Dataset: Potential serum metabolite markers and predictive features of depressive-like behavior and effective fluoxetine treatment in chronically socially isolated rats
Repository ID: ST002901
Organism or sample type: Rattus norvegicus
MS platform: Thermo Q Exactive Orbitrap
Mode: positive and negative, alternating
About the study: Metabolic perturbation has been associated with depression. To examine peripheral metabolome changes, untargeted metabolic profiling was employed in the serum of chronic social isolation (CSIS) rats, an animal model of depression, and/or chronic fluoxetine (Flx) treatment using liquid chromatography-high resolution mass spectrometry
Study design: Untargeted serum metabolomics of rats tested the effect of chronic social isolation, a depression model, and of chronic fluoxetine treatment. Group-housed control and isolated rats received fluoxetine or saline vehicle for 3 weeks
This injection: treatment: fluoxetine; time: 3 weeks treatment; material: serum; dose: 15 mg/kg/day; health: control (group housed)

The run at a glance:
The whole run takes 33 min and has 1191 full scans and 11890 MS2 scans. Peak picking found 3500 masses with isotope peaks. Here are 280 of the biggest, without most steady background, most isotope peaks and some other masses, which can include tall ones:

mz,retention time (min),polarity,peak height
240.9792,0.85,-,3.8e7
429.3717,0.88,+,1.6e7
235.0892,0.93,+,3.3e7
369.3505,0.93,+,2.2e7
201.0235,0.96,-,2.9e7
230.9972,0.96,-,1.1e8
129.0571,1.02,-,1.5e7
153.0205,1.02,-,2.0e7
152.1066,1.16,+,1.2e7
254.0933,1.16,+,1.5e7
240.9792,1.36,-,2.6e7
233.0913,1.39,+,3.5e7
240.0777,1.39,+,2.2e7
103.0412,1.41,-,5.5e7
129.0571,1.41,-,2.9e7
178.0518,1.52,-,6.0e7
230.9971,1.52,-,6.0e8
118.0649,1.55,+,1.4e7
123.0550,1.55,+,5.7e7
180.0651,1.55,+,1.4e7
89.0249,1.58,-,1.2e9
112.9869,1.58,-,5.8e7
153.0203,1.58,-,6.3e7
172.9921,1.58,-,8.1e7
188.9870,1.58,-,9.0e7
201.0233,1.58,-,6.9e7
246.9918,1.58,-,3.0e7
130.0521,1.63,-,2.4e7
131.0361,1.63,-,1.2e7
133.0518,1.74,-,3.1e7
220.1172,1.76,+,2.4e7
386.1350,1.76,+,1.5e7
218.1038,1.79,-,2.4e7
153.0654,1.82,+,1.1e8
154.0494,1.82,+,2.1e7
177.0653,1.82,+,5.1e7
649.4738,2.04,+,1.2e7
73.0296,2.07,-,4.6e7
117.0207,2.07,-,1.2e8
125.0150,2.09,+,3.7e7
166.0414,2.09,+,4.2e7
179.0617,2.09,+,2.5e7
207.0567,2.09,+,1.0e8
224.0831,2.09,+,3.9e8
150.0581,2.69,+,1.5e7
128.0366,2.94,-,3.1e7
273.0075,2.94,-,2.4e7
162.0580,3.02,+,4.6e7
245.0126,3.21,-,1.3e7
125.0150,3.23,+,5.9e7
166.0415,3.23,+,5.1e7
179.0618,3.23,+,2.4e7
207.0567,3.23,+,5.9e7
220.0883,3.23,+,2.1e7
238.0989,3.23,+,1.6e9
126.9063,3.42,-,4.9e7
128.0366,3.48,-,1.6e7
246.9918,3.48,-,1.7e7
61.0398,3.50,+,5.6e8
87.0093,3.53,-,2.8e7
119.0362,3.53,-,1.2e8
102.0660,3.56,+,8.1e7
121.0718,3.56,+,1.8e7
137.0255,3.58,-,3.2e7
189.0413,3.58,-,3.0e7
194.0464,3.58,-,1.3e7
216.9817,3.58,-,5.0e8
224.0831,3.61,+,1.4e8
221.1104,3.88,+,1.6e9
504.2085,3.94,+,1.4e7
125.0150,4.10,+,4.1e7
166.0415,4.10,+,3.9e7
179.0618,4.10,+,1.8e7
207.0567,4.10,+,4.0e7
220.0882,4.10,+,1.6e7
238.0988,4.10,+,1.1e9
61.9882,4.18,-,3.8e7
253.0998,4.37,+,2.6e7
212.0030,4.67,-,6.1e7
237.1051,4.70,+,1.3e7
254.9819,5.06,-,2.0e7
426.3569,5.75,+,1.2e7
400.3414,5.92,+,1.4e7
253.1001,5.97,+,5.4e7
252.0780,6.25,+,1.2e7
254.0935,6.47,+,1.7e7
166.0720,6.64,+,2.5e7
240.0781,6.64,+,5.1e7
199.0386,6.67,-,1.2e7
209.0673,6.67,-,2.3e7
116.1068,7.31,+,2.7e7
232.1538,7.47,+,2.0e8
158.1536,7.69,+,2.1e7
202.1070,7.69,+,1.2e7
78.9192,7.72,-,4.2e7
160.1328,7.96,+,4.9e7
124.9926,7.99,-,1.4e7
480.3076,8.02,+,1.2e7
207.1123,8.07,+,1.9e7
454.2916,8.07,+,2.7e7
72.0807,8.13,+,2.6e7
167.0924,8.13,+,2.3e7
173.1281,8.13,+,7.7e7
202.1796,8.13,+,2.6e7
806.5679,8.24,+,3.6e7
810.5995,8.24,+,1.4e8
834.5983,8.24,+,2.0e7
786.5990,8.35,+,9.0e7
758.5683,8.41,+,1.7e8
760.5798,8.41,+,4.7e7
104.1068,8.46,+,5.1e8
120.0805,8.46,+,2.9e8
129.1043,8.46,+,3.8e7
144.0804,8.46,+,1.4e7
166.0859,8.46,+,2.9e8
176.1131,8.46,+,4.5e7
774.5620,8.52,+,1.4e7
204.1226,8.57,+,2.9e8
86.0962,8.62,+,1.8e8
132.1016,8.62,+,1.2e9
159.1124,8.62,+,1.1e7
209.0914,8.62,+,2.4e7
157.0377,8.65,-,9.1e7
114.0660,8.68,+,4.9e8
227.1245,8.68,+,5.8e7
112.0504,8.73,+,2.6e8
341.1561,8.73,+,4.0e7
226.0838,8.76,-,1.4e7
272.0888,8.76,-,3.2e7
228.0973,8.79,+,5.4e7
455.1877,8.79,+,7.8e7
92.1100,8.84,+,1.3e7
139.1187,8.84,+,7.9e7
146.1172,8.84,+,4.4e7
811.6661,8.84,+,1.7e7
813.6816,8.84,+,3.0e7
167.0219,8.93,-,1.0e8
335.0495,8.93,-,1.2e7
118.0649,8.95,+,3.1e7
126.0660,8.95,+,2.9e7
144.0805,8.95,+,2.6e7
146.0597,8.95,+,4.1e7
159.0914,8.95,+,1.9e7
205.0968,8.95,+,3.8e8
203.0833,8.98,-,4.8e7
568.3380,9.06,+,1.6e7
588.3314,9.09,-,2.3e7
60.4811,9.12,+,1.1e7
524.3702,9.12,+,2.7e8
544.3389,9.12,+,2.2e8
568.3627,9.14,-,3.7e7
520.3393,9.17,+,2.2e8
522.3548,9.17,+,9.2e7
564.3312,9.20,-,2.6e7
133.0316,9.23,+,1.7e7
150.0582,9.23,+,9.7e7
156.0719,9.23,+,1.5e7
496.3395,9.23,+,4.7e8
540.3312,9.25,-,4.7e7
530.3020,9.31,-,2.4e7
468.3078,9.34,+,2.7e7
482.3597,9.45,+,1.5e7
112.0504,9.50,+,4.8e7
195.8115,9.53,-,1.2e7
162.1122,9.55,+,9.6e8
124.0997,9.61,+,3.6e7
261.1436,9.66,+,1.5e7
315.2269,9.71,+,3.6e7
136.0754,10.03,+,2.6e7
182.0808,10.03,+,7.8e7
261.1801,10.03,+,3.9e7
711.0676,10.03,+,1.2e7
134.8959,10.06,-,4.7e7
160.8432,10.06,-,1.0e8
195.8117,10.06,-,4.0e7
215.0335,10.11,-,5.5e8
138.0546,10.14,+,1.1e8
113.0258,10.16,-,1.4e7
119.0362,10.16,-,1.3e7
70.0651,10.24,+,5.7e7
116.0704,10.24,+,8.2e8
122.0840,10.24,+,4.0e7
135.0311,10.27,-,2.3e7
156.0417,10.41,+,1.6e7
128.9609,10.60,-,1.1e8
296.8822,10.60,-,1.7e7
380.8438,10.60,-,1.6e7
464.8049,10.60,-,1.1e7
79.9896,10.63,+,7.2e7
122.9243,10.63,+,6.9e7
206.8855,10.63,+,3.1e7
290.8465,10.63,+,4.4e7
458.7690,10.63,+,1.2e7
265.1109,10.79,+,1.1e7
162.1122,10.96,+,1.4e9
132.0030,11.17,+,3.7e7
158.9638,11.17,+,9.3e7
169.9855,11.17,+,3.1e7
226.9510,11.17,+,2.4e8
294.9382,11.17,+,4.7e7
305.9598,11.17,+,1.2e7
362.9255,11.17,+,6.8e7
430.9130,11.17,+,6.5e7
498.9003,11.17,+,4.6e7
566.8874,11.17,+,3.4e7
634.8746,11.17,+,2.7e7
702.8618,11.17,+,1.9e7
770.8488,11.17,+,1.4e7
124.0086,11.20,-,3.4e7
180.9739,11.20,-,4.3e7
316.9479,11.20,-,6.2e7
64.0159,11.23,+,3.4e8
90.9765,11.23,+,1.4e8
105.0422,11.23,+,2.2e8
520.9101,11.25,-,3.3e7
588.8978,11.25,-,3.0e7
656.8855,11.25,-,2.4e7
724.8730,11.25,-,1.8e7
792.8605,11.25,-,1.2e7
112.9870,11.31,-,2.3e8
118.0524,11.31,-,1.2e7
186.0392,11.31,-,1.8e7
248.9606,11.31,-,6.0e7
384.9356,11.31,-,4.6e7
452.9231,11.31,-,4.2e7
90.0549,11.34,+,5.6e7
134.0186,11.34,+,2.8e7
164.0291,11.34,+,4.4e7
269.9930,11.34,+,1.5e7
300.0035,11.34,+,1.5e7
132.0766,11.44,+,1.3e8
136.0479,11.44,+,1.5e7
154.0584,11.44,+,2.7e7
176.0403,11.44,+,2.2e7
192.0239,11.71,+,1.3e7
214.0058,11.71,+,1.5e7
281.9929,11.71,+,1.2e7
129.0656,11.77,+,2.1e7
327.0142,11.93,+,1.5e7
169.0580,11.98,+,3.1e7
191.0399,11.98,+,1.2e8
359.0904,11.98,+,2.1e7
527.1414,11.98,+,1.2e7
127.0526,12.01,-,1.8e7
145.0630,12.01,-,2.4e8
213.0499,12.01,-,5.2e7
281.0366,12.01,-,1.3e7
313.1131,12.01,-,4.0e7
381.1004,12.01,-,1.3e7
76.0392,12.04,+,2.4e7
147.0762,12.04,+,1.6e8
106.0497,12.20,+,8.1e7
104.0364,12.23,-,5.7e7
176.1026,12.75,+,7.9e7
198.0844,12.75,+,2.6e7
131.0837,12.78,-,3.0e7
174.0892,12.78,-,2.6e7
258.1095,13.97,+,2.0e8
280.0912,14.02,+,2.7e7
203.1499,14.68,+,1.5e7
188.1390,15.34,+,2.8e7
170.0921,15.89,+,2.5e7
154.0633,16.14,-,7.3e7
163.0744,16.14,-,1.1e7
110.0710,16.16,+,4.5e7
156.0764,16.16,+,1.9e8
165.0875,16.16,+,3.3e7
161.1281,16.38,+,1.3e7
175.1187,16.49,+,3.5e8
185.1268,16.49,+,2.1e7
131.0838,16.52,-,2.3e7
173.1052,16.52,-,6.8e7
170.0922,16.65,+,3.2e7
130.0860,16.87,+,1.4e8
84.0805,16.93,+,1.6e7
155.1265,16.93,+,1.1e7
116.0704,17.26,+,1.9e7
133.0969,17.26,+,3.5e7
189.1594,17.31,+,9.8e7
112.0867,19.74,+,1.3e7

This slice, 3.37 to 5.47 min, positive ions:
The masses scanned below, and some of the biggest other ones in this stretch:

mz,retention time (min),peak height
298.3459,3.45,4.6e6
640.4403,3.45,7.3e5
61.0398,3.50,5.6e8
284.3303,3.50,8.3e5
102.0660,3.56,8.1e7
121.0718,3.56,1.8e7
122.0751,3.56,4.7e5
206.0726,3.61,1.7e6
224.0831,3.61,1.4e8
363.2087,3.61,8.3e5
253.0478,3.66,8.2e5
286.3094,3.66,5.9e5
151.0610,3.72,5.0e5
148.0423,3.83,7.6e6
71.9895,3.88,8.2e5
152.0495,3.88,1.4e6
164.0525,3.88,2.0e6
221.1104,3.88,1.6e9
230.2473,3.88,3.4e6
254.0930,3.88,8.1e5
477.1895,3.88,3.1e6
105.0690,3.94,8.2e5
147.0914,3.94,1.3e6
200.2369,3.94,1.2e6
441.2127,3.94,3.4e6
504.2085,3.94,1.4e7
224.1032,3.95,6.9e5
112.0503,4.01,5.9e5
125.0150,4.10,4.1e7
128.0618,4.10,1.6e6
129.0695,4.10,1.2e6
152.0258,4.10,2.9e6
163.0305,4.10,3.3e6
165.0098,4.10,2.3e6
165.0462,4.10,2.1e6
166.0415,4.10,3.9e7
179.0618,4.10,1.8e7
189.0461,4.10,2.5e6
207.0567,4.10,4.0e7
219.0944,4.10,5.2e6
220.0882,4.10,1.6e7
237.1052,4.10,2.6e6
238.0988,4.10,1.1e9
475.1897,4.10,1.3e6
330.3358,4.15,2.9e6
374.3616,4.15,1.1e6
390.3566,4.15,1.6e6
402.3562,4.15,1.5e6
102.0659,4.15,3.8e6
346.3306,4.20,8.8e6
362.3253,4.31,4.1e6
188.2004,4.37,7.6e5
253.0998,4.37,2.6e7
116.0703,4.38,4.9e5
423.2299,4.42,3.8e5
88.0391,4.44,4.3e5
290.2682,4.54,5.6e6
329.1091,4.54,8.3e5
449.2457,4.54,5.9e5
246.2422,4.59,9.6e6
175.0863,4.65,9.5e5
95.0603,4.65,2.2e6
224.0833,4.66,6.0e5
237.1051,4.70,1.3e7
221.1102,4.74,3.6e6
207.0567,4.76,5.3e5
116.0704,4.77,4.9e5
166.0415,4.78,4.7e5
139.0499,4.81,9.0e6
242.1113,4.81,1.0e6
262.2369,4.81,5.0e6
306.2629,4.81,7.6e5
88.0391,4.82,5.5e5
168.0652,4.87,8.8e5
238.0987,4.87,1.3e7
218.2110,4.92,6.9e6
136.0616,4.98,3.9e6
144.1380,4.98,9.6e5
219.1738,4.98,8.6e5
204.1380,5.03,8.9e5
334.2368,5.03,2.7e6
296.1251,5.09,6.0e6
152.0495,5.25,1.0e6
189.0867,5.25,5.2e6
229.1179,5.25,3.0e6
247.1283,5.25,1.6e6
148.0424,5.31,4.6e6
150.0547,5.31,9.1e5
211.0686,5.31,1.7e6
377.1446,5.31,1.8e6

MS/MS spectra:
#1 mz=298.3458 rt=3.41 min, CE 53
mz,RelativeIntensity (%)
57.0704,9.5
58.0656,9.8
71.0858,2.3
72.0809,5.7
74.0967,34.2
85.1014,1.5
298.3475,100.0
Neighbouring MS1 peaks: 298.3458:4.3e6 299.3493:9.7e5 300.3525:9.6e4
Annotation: Ion formula C20H44N+; adduct and structure open. Confidence 1.00. Likely class: Organonitrogen compounds.
Fragment ions: 57.0704 C4H9+ | 58.0656 C3H8N+ | 71.0858 C5H11+ | 72.0809 C4H10N+ | 74.0967 C4H12N+ | 85.1014 C6H13+ | 298.3475 C20H44N+ precursor

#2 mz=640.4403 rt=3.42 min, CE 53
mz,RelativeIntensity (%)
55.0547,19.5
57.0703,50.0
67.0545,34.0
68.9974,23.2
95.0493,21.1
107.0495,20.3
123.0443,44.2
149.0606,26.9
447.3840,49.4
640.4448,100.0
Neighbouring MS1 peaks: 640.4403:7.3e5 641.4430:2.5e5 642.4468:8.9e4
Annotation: Ion C35H62NO9+, likely [M+NH4]+ of C35H58O9; structure open. Confidence 0.92.
Fragment ions: 55.0547 C4H7+ | 57.0703 C4H9+ | 67.0545 C5H7+ | 68.9974 C3HO2+ | 95.0493 C6H7O+ | 107.0495 C7H7O+ | 123.0443 C7H7O2+ | 149.0606 C9H9O2+ | 447.3840 C29H51O3+ | 640.4448 C35H62NO9+ precursor
Ranked candidates for C35H58O9 [M+NH4]+: CCCCCCCCCCCCCCCCCCCCCC(=O)Cc1cc(O)cc(OC2OC(C(=O)O)C(O)C(O)C2O)c1 (in silico) 22% | not listed 78%

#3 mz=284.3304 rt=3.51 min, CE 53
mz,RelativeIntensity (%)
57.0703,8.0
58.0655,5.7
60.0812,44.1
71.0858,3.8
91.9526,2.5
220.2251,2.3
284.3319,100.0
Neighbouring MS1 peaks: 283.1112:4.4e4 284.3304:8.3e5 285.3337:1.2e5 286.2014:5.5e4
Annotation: Ion C19H42N+, likely [M]+ of C19H42N; structure open. Confidence 0.99.
Fragment ions: 57.0703 C4H9+ | 58.0655 C3H8N+ | 60.0812 C3H10N+ | 71.0858 C5H11+ | 284.3319 C19H42N+ precursor
Ranked candidates for C19H42N [M]+: cetrimonium, CCCCCCCCCCCCCCCC[N+](C)(C)C 17% | not listed 83%

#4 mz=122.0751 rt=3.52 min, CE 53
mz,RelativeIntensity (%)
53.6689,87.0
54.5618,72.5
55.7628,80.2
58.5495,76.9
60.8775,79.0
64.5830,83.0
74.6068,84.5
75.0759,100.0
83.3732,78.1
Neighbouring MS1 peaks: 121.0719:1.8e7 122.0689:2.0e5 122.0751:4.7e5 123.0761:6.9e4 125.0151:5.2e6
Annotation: Best ion formula, uncertain: C2H9N4O2+. What was isolated is the M+1 isotope of that ion.

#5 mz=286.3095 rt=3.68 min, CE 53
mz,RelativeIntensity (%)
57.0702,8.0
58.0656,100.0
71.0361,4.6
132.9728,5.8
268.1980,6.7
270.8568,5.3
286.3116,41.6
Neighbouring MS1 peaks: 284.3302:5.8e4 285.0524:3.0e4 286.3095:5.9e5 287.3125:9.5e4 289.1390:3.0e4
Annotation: Best ion formula, uncertain: C18H40NO+. Confidence 0.65.
Fragment ions: 57.0702 C4H9+ | 58.0656 C3H8N+ | 286.3116 C18H40NO+ precursor

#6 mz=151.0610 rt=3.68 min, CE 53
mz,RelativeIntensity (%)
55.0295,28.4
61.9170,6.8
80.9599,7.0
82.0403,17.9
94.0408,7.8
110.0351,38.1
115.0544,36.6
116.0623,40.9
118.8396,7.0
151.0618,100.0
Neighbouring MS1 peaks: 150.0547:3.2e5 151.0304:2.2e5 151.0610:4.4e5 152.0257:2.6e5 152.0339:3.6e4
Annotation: Ion formula C6H7N4O+; adduct and structure open.

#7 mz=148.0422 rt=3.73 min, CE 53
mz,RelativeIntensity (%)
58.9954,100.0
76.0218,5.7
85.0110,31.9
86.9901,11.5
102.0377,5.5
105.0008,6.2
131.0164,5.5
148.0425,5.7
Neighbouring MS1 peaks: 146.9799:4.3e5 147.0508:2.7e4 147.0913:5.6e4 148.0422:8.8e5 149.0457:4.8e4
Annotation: Ion formula C5H10NO2S+; adduct and structure open. Confidence 1.00. Likely class: Carboxylic acids and derivatives.
Fragment ions: 58.9954 C2H3S+ | 76.0218 C2H6NS+ | 85.0110 C4H5S+ | 86.9901 C3H3OS+ | 102.0377 C4H8NS+ | 105.0008 C3H5O2S+ | 131.0164 C5H7O2S+ | 148.0425 C5H10NO2S+ precursor

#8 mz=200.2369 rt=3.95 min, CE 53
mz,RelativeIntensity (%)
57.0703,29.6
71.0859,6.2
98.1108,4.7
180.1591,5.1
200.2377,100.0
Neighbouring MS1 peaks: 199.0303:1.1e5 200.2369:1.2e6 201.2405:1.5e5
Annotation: Ion formula C13H30N+; adduct and structure open. Confidence 0.99.
Fragment ions: 57.0703 C4H9+ | 71.0859 C5H11+ | 200.2377 C13H30N+ precursor

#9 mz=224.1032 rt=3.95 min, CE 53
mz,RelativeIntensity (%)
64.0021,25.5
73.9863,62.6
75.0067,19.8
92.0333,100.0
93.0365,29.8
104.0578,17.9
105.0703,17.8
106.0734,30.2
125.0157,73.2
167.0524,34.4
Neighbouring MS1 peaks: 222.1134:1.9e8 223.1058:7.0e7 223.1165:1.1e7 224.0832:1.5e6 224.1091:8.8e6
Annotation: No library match. No formula scored well. The spectrum may be mixed.

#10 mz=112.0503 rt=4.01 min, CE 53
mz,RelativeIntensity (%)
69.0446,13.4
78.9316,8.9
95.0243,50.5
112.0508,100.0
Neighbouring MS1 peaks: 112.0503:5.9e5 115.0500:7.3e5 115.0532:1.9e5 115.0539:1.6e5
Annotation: Ion C4H6N3O+, likely [M+H]+ of C4H5N3O; structure open. Confidence 0.98.
Fragment ions: 69.0446 C3H5N2+ | 95.0243 C4H3N2O+ | 112.0508 C4H6N3O+ precursor
Ranked candidates for C4H5N3O [M+H]+: Cytosine, N=c1ccnc(O)[nH]1 34% | Imexon, NC1=NC(=O)N2CC12 6% | not listed 60%

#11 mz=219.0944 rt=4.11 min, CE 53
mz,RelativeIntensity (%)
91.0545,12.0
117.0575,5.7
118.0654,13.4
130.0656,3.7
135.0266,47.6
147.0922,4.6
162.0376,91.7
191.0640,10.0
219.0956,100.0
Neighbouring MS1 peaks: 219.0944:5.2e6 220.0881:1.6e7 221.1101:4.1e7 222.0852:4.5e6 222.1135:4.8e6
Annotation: Ion C12H15N2S+, likely [M+H]+ of C12H14N2S; structure open. Confidence 0.97.
Fragment ions: 91.0545 C7H7+ | 118.0654 C8H8N+ | 130.0656 C9H8N+ | 135.0266 C8H7S+ | 147.0922 C9H11N2+ | 162.0376 C9H8NS+ | 191.0640 C10H11N2S+ | 219.0956 C12H15N2S+ precursor

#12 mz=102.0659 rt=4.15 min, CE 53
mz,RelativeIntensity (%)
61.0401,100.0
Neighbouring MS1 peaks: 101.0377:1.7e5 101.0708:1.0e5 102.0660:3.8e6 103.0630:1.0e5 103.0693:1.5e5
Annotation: Ion formula C3H8N3O+; adduct and structure open. Confidence 1.00.

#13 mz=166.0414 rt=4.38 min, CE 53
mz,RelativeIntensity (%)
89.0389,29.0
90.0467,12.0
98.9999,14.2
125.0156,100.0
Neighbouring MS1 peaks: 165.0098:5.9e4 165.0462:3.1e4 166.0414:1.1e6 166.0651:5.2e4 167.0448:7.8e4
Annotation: Ion formula C9H9ClN+; adduct and structure open. Confidence 0.99.
Fragment ions: 89.0389 C7H5+ | 90.0467 C7H6+• | 98.9999 C5H4Cl+ | 125.0156 C7H6Cl+

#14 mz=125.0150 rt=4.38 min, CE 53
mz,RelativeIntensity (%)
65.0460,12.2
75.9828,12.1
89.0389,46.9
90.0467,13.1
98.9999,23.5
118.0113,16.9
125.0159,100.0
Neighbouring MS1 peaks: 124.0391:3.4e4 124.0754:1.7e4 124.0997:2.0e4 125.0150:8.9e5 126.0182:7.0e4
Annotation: Appears at about the same time as scan 13, whose fragments include this mass, so it may be a piece formed before the scan. Without that clue: Ion formula C7H6Cl+; adduct and structure open. Confidence 0.98.
Fragment ions: 89.0389 C7H5+ | 90.0467 C7H6+• | 98.9999 C5H4Cl+ | 125.0159 C7H6Cl+ precursor

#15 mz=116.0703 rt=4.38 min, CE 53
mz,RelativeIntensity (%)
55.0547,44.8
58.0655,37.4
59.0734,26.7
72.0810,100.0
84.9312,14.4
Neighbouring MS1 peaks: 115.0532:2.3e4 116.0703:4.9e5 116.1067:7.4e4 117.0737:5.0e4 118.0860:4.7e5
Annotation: Ion formula C5H10NO2+; adduct and structure open. Confidence 1.00.
Fragment ions: 55.0547 C4H7+ | 58.0655 C3H8N+ | 72.0810 C4H10N+

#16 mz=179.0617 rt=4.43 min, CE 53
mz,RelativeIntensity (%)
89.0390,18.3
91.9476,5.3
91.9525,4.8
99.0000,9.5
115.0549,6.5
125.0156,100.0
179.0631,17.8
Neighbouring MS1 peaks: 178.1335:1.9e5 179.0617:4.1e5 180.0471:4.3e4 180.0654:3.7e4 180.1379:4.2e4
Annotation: Ion formula C11H12Cl+; adduct and structure open. Confidence 0.99.
Fragment ions: 89.0390 C7H5+ | 99.0000 C5H4Cl+ | 115.0549 C9H7+ | 125.0156 C7H6Cl+ | 179.0631 C11H12Cl+ precursor

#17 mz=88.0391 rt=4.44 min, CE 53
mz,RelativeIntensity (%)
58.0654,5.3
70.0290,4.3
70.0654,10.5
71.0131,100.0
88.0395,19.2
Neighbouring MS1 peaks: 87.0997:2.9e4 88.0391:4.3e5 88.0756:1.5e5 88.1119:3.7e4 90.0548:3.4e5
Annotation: Ion formula C3H6NO2+; adduct and structure open. Confidence 1.00.
Fragment ions: 70.0290 C3H4NO+ | 71.0131 C3H3O2+ | 88.0395 C3H6NO2+ precursor

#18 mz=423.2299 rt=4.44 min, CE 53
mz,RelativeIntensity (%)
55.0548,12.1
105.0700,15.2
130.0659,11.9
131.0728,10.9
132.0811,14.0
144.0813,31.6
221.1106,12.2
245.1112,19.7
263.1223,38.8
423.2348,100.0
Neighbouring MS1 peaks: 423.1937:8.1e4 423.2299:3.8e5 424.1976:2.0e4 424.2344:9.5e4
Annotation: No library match. Ranked ion formulas (unconfirmed): C22H35N2O4S+ 0.52. If right, neutral C22H34N2O4S, [M+H]+. If C22H35N2O4S+: peaks explained: 263.1223 C14H19N2OS+, 245.1112 C14H17N2S+, 221.1106 C12H17N2S+, 144.0813 C10H10N+, 132.0811 C9H10N+, 130.0659 C9H8N+, 105.0700 C8H9+, 55.0548 C4H7+.

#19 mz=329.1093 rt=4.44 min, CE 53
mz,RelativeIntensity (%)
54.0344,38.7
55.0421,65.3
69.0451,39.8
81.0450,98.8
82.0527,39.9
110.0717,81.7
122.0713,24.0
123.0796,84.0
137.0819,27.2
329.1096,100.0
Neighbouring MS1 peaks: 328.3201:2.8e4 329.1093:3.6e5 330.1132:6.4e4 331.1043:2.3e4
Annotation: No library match. Ranked ion formulas (unconfirmed): C13H21N4O2S2+ 0.15.

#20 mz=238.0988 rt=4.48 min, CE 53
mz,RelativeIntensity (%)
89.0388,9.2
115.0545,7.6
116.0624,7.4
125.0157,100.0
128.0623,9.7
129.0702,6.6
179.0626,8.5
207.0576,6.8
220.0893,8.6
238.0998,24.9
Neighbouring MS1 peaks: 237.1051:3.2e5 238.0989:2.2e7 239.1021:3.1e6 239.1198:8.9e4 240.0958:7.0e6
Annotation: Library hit: Ketamine; C13H16ClNO; [M+H]+; c1cccc(Cl)c1C1(NC)CCCCC1=O.
Fragment ions: 89.0388 C7H5+ | 115.0545 C9H7+ | 125.0157 C7H6Cl+ chlorobenzyl | 129.0702 C10H9+ | 238.0998 C13H17ClNO+ precursor

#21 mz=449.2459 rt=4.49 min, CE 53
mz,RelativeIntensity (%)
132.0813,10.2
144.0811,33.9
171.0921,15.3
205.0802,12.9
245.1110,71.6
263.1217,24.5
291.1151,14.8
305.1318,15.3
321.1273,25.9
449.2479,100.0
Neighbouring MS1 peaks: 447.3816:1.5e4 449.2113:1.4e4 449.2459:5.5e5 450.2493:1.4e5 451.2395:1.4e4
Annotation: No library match. Ranked ion formulas (unconfirmed): C24H37N2O4S+ 0.78. If C24H37N2O4S+: fragment formulas: 321.1273 C16H21N2O3S+, 305.1318 C16H21N2O2S+, 263.1217 C14H19N2OS+, 245.1110 C14H17N2S+, 205.0802 C11H13N2S+, 171.0921 C11H11N2+, 144.0811 C10H10N+, 132.0813 C9H10N+.

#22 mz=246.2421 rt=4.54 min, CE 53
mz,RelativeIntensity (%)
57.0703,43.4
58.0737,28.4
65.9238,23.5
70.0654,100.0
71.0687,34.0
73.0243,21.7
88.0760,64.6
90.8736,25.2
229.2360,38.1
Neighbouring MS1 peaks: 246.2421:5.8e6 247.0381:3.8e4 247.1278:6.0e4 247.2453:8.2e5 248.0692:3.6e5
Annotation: Ion formula C14H32NO2+; adduct and structure open. Confidence 1.00.
Fragment ions: 57.0703 C4H9+

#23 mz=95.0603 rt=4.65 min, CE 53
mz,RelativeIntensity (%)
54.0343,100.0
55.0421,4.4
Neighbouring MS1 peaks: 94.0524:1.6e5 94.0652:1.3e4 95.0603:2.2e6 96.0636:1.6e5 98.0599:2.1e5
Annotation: Ion formula C5H7N2+; adduct and structure open. Possibly formed in the source. Confidence 0.97.
Fragment ions: 54.0343 C3H4N+

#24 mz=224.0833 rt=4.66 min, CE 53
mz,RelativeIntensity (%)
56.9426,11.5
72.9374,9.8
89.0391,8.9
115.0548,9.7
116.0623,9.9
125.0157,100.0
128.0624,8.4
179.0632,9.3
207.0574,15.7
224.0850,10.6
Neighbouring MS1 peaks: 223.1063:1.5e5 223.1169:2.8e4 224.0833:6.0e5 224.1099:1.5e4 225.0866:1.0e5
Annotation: Ion formula C12H15ClNO+; adduct and structure open. Confidence 1.00.
Fragment ions: 89.0391 C7H5+ | 115.0548 C9H7+ | 125.0157 C7H6Cl+ | 179.0632 C11H12Cl+ | 207.0574 C12H12ClO+ | 224.0850 C12H15ClNO+ precursor

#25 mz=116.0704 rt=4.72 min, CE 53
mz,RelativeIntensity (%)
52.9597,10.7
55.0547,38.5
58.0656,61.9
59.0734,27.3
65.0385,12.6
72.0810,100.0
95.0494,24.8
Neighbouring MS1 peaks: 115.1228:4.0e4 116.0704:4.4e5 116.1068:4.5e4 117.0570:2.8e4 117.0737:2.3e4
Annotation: Ion formula C5H10NO2+; adduct and structure open. Possibly formed in the source. Confidence 0.98.
Fragment ions: 55.0547 C4H7+ | 58.0656 C3H8N+ | 72.0810 C4H10N+

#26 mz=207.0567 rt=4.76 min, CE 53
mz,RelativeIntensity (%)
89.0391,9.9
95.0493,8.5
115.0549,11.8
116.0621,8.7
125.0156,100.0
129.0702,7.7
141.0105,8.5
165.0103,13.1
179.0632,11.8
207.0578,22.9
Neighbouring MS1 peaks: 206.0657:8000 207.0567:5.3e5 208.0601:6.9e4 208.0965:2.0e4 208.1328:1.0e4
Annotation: Ion formula C12H12ClO+; adduct and structure open. Confidence 0.99.
Fragment ions: 89.0391 C7H5+ | 95.0493 C6H7O+ | 115.0549 C9H7+ | 125.0156 C7H6Cl+ | 129.0702 C10H9+ | 141.0105 C7H6ClO+ | 165.0103 C9H6ClO+ | 179.0632 C11H12Cl+ | 207.0578 C12H12ClO+ precursor
Ranked candidates for C12H13ClO2 [M+H-H2O]+: 2-(2-chlorophenyl)-2-hydroxycyclohexan-1-one, O=C1CCCCC1(O)c1ccccc1Cl 15% | not listed 85%

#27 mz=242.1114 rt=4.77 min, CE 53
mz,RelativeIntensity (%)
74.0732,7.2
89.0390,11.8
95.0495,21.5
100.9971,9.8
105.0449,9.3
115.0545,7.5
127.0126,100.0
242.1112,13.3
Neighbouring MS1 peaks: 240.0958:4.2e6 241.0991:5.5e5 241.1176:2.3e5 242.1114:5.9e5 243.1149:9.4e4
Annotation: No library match. No formula scored well.

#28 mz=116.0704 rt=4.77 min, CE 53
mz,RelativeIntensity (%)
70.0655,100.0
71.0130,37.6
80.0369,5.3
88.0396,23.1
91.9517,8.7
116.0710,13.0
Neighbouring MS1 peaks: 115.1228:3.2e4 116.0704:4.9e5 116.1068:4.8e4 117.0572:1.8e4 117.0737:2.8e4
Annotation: Ion formula C5H10NO2+; adduct and structure open. Possibly formed in the source. Confidence 1.00.
Fragment ions: 70.0655 C4H8N+ | 71.0130 C3H3O2+ | 88.0396 C3H6NO2+ | 116.0710 C5H10NO2+ precursor

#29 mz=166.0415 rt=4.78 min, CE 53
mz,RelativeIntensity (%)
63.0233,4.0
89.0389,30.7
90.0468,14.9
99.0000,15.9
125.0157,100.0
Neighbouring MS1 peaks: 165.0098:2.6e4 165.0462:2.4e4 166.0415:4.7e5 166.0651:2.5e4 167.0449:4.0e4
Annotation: Ion formula C9H9ClN+; adduct and structure open. Confidence 0.99.
Fragment ions: 63.0233 C5H3+ | 89.0389 C7H5+ | 90.0468 C7H6+• | 99.0000 C5H4Cl+ | 125.0157 C7H6Cl+

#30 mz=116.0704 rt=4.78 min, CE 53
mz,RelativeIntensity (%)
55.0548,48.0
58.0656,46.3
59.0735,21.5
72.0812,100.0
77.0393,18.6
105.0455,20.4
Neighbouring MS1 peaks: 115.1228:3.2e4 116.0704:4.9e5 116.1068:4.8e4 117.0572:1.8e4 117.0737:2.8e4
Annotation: Ion formula C5H10NO2+; adduct and structure open. Confidence 1.00.
Fragment ions: 55.0548 C4H7+ | 58.0656 C3H8N+ | 72.0812 C4H10N+

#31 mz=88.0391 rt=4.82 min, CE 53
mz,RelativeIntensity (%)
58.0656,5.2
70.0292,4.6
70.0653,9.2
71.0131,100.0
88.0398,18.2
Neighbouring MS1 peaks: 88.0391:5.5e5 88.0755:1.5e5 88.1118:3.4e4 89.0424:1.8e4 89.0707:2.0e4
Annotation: Ion formula C3H6NO2+; adduct and structure open. Confidence 1.00.
Fragment ions: 70.0292 C3H4NO+ | 71.0131 C3H3O2+ | 88.0398 C3H6NO2+ precursor

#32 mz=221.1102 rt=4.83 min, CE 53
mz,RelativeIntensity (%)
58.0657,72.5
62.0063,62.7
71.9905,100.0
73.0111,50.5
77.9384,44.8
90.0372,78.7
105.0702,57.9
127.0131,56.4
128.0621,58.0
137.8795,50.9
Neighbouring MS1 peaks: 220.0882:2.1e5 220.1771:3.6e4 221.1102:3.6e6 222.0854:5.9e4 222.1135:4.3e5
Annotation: Best structure, with high confidence: Xylazine, Cc1cccc(C)c1NC1=NCCCS1 (C12H16N2S, [M+H]+). Confidence 0.99.
Fragment ions: 58.0657 C3H8N+ | 62.0063 CH4NS+ | 71.9905 C2H2NS+ | 73.0111 C3H5S+ | 90.0372 C3H8NS+ | 105.0702 C8H9+ | 128.0621 C10H8+•
Ranked candidates for C12H16N2S [M+H]+: Xylazine, Cc1cccc(C)c1NC1=NCCCS1 99% | not listed 1%

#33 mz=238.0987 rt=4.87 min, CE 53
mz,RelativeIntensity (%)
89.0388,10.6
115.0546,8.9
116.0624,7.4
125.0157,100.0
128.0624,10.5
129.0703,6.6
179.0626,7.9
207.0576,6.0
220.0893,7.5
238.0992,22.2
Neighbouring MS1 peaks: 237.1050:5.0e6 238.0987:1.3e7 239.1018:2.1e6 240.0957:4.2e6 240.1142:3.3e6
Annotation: [M+H]+, C13H16ClNO, CNC1(c2ccccc2Cl)CCCCC1=O, Ketamine [level 2].
Fragment ions: 89.0388 C7H5+ | 115.0546 C9H7+ | 125.0157 C7H6Cl+ chlorobenzyl | 128.0624 C10H8+• | 129.0703 C10H9+ | 238.0992 C13H17ClNO+ precursor

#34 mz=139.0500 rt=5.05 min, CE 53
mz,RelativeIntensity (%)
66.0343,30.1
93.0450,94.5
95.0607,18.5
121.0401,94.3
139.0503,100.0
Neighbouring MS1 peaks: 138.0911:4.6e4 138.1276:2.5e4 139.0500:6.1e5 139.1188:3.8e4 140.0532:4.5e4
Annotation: Ion C6H7N2O2+, likely [M+H]+ of C6H6N2O2; structure open. Confidence 0.99.
Fragment ions: 66.0343 C4H4N+ | 93.0450 C5H5N2+ | 95.0607 C5H7N2+ | 121.0401 C6H5N2O+ | 139.0503 C6H7N2O2+ precursor
Ranked candidates for C6H6N2O2 [M+H]+: Urocanic acid, O=C(O)C=Cc1cnc[nH]1 28% | 2-aminonicotinic acid, Nc1ncccc1C(=O)O 9% | not listed 63%

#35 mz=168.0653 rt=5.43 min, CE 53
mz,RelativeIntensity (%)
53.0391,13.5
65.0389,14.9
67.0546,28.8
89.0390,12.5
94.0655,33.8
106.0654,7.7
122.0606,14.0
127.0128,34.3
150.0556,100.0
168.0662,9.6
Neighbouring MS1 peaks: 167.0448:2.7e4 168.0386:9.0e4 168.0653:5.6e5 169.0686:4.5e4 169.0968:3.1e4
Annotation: Likely Pyridoxal, Cc1ncc(CO)c(C=O)c1O (C8H9NO3, [M+H]+). Confidence 0.75.
Fragment ions: 53.0391 C4H5+ | 65.0389 C5H5+ | 67.0546 C5H7+ | 89.0390 C7H5+ | 94.0655 C6H8N+ | 106.0654 C7H8N+ | 122.0606 C7H8NO+ | 150.0556 C8H8NO2+ | 168.0662 C8H10NO3+ precursor
Ranked candidates for C8H9NO3 [M+H]+: Pyridoxal, Cc1ncc(CO)c(C=O)c1O 75% | not listed 25%

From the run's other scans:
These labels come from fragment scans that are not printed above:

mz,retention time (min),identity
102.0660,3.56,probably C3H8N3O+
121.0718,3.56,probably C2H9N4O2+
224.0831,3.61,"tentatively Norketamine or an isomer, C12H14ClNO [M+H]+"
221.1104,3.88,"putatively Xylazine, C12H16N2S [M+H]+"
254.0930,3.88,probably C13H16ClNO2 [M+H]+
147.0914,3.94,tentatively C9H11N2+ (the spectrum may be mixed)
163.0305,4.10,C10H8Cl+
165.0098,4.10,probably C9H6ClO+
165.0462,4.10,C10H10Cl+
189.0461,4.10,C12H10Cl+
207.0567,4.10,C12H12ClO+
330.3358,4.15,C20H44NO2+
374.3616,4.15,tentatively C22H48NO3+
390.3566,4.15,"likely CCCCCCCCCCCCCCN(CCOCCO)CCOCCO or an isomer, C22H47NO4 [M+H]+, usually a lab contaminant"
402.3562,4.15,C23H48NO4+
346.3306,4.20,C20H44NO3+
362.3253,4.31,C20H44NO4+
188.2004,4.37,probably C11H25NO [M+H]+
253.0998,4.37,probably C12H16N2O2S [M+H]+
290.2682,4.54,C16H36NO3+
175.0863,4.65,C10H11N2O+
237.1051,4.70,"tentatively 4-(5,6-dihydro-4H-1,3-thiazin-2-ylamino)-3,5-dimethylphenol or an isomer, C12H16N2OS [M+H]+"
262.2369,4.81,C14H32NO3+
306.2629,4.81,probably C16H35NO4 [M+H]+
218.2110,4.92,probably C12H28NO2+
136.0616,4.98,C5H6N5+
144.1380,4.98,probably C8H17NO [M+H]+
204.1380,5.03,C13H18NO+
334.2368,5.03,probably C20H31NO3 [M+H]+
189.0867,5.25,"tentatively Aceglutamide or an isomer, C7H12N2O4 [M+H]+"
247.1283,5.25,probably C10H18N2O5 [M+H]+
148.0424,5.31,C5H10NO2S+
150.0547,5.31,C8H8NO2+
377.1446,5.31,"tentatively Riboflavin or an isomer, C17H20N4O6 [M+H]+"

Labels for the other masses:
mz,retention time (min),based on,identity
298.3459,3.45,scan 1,C20H44N+
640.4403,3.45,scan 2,probably C35H58O9 [M+NH4]+
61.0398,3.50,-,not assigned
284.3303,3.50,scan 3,probably C19H42N [M]+
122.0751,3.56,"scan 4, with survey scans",probably an isotope peak of 121.0718
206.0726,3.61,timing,probably [M+H-H2O]+ of the molecule that gives 224.0831 (tentatively Norketamine or an isomer)
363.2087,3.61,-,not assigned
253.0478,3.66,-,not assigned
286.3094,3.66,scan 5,tentatively C18H40NO+
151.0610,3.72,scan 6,probably C6H7N4O+
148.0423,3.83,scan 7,C5H10NO2S+
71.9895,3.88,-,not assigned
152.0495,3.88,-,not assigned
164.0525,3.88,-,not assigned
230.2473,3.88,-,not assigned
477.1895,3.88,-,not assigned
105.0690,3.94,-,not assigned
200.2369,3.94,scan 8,C13H30N+
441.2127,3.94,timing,probably [2M+H]+ of the molecule that gives 221.1104 (putatively Xylazine)
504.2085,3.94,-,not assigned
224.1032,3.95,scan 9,not assigned
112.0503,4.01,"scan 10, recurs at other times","probably C4H5N3O [M+H]+ (perhaps background, or a peak's tail)"
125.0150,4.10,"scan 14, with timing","C7H6Cl+, probably an in-source fragment of the molecule that gives 238.0988 (putatively Ketamine)"
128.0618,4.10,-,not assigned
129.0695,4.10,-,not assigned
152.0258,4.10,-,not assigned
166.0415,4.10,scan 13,C9H9ClN+
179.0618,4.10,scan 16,C11H12Cl+
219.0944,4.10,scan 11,probably C12H14N2S [M+H]+
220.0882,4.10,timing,probably [M+H-H2O]+ of the molecule that gives 238.0988 (putatively Ketamine)
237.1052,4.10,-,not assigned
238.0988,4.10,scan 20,"putatively Ketamine, C13H16ClNO [M+H]+"
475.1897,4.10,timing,probably [2M+H]+ of the molecule that gives 238.0988 (putatively Ketamine)
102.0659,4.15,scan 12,C3H8N3O+
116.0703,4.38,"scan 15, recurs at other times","C5H10NO2+ (perhaps background, or a peak's tail)"
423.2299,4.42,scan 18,not assigned
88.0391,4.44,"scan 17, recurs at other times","C3H6NO2+ (perhaps background, or a peak's tail)"
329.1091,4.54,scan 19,not assigned
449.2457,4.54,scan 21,not assigned
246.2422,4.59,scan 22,C14H32NO2+
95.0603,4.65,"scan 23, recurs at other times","C5H7N2+ (perhaps background, or a peak's tail)"
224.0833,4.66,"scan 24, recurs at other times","C12H15ClNO+ (perhaps background, or a peak's tail)"
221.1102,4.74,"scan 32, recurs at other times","Xylazine, C12H16N2S [M+H]+ (perhaps background, or a peak's tail)"
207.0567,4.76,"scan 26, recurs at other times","C12H12ClO+ (perhaps background, or a peak's tail)"
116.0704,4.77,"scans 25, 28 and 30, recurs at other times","C5H10NO2+ (perhaps background, or a peak's tail)"
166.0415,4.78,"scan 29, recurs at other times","C9H9ClN+ (perhaps background, or a peak's tail)"
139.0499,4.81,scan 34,probably C6H6N2O2 [M+H]+
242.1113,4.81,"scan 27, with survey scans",probably an isotope peak of 240.1142
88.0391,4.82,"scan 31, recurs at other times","C3H6NO2+ (perhaps background, or a peak's tail)"
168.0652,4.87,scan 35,"likely Pyridoxal, C8H9NO3 [M+H]+"
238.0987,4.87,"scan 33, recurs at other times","putatively Ketamine, C13H16ClNO [M+H]+ (perhaps background, or a peak's tail)"
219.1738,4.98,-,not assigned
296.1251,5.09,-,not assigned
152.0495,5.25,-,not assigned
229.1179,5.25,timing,probably [M+H-H2O]+ of the molecule that gives 247.1283 (C10H18N2O5)
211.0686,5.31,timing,probably [M+Na]+ of the molecule that gives 189.0867 (tentatively Aceglutamide or an isomer)

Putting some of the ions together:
- At 3.61 min, 2 masses probably come from one molecule, tentatively Norketamine or an isomer (C12H14ClNO): 224.0831 [M+H]+ and 206.0726 [M+H-H2O]+.
- At 3.88 min, 2 masses probably come from one molecule, putatively Xylazine (C12H16N2S): 221.1104 [M+H]+ and 441.2127 [2M+H]+.
- At 4.10 min, 4 masses probably come from one molecule, putatively Ketamine (C13H16ClNO): 238.0988 [M+H]+, 220.0882 [M+H-H2O]+, 475.1897 [2M+H]+ and 125.0150 fragment.
- At 5.25 min, 2 masses probably come from one molecule, tentatively Aceglutamide or an isomer (C7H12N2O4): 189.0867 [M+H]+ and 211.0686 [M+Na]+.
- At 5.25 min, 2 masses probably come from one molecule, C10H18N2O5: 247.1283 [M+H]+ and 229.1179 [M+H-H2O]+.